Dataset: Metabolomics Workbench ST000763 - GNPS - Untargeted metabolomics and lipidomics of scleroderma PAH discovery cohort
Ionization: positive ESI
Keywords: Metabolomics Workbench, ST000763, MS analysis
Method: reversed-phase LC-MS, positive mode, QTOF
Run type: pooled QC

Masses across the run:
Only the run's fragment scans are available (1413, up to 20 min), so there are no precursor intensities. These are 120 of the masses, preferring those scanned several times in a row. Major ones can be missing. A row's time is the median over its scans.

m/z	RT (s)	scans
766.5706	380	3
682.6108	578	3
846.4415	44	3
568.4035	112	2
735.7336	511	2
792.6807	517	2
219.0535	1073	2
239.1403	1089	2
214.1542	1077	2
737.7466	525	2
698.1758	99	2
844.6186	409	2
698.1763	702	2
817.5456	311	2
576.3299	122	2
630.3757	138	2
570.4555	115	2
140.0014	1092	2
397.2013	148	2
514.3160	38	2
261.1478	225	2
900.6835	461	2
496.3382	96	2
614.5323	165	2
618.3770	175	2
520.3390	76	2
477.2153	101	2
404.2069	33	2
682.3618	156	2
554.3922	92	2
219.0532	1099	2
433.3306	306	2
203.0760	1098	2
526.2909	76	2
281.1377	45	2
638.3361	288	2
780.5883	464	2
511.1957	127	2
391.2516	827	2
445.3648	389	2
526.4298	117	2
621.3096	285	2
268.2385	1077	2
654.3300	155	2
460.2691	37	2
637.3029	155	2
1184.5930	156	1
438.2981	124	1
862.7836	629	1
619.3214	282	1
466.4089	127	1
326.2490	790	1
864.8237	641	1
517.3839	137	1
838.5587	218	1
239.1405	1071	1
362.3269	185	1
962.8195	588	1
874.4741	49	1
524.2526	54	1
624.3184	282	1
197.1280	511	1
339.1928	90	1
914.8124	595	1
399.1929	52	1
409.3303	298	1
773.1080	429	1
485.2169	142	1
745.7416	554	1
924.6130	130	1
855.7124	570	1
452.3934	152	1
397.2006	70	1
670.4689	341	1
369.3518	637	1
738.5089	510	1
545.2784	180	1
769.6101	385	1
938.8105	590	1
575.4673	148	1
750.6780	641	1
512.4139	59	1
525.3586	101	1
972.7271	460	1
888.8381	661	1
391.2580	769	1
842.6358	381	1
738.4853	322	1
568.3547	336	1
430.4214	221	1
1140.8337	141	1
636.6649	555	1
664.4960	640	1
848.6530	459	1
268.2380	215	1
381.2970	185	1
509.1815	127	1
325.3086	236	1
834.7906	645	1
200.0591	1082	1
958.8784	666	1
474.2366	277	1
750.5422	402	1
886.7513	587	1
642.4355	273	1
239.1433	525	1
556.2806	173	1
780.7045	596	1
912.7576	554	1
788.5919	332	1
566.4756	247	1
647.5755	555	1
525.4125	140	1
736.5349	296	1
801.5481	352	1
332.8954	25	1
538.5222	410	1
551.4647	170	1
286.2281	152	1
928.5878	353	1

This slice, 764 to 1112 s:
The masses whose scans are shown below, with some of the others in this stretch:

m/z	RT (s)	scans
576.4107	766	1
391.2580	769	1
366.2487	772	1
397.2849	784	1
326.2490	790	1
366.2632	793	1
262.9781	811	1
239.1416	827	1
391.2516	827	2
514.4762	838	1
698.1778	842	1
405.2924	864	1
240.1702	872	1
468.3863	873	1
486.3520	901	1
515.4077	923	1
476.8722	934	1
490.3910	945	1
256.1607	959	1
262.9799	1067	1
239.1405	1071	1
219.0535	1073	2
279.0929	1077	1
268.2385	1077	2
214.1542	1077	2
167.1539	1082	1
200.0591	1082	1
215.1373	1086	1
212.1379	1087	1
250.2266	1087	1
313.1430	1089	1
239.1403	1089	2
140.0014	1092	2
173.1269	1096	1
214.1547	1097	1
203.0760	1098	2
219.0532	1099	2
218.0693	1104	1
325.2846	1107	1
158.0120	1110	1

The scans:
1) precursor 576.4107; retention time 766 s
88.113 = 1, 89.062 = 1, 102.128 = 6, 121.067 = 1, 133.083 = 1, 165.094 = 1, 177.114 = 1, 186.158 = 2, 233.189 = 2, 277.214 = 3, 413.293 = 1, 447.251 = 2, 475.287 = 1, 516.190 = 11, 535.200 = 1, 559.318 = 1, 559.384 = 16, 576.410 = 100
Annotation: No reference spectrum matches. No confident formula. Mass differences fit NH3 to 559.384. By mass alone: 102.128 C6H16N+, 88.113 C5H14N+.

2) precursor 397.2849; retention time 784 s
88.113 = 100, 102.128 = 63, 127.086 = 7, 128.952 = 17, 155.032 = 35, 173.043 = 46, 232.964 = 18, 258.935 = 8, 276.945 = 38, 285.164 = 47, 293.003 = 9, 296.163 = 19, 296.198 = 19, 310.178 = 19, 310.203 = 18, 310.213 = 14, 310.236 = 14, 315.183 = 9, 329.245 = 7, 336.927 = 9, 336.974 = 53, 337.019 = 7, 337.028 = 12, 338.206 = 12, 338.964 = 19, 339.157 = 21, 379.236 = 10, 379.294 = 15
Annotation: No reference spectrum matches. No confident formula. By mass alone: 102.128 C6H16N+, 88.113 C5H14N+.

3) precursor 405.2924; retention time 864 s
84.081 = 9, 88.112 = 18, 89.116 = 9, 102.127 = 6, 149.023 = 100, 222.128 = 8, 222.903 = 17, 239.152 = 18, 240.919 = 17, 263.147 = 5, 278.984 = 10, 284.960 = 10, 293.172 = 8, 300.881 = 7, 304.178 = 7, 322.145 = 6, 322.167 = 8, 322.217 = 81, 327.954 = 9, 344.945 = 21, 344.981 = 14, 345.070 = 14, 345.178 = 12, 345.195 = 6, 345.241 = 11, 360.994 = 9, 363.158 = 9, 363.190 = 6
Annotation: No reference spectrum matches. No confident formula. By mass alone: 102.127 C6H16N+, 88.112 C5H14N+, 84.081 C5H10N+.

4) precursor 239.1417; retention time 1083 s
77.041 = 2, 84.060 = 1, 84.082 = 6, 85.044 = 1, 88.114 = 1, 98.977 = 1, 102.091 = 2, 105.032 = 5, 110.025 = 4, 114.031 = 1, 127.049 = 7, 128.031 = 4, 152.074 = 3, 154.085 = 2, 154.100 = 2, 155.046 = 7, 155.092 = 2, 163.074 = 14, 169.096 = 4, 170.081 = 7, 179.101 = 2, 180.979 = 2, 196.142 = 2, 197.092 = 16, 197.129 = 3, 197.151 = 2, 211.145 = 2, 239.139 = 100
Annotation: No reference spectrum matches. No confident formula.

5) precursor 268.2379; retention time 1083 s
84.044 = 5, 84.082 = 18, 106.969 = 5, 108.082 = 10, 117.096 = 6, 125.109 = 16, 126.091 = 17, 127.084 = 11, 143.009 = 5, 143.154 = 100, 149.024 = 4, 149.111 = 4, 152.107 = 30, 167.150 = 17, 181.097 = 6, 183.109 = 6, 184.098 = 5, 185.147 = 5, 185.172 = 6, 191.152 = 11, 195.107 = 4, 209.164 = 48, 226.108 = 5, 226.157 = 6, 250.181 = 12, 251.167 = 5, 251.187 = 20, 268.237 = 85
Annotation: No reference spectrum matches. Formula candidates: C15H30N3O+, score 0.22. Mass differences fit C3H9N to 209.164. By mass alone: 143.154 C8H19N2+, 108.082 C7H10N+, 84.082 C5H10N+.

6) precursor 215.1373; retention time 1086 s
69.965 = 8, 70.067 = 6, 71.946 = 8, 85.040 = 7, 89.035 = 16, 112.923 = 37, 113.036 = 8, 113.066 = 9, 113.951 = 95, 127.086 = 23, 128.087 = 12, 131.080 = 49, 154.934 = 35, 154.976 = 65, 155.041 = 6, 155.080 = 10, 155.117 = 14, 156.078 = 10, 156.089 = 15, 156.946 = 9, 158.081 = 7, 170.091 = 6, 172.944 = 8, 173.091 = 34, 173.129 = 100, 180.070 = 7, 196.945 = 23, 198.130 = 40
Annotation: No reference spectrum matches. No confident formula. Mass differences fit C3H6 to 173.091, C2H4O2 to 155.117.

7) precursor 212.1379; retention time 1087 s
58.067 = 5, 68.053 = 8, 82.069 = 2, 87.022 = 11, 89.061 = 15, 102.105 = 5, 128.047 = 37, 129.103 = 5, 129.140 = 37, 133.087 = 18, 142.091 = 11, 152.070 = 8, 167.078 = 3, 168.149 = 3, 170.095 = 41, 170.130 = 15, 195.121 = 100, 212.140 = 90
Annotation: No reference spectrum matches. No confident formula. By mass alone: 133.087 C6H13O3+, 129.140 C7H17N2+, 129.103 C6H13N2O+.

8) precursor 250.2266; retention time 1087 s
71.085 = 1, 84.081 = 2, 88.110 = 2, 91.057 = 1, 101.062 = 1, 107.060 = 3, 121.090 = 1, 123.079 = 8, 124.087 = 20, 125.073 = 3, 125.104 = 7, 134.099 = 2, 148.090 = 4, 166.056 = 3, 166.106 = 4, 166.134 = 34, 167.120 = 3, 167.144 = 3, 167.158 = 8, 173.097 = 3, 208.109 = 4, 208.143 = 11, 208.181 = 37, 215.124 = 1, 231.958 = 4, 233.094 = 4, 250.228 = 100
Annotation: Ion formula probably C15H28N3+. A better scan would help confirm this.
Peak formulas, by exact mass: 84.081 = C5H10N+; 107.060 = C6H7N2+; 123.079 = C6H9N3+•; 124.087 = C6H10N3+; 166.134 = C9H16N3+ (loss of C6H12); 208.181 = C12H22N3+ (loss of C3H6); 250.228 = C15H28N3+ precursor

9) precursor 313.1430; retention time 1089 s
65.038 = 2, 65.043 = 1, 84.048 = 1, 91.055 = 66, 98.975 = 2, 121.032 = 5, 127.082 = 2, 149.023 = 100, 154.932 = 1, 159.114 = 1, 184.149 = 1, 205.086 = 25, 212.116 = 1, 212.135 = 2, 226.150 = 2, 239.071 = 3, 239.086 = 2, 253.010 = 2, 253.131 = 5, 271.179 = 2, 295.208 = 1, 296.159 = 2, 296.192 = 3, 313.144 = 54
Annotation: [M+H]+ of C19H20O4; probably Benzyl butyl phthalate, CCCCOC(=O)c1ccccc1C(=O)OCc1ccccc1 or a near isomer. Class: Benzene and substituted derivatives.
Structure candidates for C19H20O4 [M+H]+, most likely first: 45% Benzyl butyl phthalate, CCCCOC(=O)c1ccccc1C(=O)OCc1ccccc1; 55% something else
Peak formulas, by exact mass: 91.055 = C7H7+; 149.023 = C8H5O3+; 205.086 = C12H13O3+; 313.144 = C19H21O4+ precursor

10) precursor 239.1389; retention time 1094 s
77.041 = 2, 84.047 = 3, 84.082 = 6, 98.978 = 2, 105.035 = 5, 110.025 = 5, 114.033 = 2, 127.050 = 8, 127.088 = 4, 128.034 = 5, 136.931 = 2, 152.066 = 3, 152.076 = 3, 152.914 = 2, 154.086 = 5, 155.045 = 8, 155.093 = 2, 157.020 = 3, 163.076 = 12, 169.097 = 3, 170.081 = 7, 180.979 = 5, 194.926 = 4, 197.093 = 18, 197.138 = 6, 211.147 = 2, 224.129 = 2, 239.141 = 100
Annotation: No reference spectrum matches. Formula candidates: C12H19N2O3+, score 0.31. Mass differences fit C3H6 to 197.093. By mass alone: 155.045 C6H7N2O3+, 128.034 C5H6NO3+, 127.088 C6H11N2O+.

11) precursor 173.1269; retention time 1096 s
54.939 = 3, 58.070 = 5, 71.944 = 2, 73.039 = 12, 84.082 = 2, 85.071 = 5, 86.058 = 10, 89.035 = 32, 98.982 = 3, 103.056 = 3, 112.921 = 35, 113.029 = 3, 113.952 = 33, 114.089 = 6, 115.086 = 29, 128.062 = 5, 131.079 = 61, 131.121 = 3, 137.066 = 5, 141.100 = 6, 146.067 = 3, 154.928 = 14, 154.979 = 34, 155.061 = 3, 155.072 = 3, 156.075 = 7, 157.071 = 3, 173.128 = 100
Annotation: Ion formula probably C8H17N2O2+. A better scan would help confirm this.

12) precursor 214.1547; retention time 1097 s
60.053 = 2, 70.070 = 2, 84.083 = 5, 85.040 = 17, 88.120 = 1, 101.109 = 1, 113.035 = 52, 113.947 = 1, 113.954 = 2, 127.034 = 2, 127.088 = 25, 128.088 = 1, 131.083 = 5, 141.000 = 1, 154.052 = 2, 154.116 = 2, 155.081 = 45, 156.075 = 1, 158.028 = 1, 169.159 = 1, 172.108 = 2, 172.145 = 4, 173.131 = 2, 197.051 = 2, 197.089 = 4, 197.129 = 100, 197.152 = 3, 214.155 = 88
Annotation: Ion formula probably C10H20N3O2+.
Peak formulas, by exact mass: 85.040 = C3H5N2O+; 113.035 = C4H5N2O2+; 155.081 = C7H11N2O2+ (loss of C3H9N); 197.129 = C10H17N2O2+ (loss of NH3); 214.155 = C10H20N3O2+ precursor

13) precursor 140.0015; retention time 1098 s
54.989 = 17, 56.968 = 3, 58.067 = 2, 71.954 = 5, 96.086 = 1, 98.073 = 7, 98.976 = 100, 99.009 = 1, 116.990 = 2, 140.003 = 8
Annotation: Likely inorganic or metal-containing ion.

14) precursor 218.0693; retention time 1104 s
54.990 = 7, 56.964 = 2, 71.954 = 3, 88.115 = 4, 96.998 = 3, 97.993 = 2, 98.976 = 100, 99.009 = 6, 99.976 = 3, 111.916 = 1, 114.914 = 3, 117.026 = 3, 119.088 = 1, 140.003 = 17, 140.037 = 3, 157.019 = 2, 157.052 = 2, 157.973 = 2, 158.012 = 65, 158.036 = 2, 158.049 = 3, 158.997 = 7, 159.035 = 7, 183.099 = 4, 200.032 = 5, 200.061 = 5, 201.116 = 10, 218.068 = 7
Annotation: Probably not a sample metabolite as such: calcium adduct ion, CaC7H16NO4+.

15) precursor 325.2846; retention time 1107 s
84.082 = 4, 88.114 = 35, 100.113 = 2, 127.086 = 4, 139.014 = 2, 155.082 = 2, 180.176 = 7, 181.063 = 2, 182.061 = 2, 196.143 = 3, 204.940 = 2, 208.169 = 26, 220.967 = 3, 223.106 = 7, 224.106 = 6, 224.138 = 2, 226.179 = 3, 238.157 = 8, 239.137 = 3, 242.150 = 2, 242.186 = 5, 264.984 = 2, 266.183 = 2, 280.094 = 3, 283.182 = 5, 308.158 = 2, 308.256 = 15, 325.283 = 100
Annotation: Ion formula probably C19H37N2O2+. A better scan would help confirm this.

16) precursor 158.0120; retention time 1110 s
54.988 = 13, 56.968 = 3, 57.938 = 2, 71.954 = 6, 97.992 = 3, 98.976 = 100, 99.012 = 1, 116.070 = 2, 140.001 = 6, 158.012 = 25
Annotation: Likely inorganic or metal-containing ion.

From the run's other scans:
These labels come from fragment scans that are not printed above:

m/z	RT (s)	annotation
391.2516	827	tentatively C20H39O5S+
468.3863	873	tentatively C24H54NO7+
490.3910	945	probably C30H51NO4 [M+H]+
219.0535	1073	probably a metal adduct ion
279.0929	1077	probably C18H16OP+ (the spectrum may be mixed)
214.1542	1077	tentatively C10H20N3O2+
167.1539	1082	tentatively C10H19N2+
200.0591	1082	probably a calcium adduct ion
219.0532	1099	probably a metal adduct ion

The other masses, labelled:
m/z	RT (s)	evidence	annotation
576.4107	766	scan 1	unknown
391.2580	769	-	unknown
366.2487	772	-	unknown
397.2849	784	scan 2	unknown
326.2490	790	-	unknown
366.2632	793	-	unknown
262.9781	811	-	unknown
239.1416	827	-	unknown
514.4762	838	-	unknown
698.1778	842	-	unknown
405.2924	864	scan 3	unknown
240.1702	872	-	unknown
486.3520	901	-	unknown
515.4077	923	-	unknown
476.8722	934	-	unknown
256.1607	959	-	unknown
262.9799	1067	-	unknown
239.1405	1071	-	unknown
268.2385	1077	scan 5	unknown
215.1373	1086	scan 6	unknown
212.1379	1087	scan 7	unknown
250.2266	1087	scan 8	tentatively C15H28N3+
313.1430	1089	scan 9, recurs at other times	likely Benzyl butyl phthalate or an isomer, C19H20O4 [M+H]+, usually a lab contaminant (perhaps background, or a peak's tail)
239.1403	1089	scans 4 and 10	unknown
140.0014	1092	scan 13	probably an inorganic or metal-containing ion
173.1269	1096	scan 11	tentatively C8H17N2O2+
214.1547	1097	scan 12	tentatively C10H20N3O2+
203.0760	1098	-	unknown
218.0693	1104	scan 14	probably a calcium adduct ion
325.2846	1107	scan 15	tentatively C19H37N2O2+
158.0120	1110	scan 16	probably an inorganic or metal-containing ion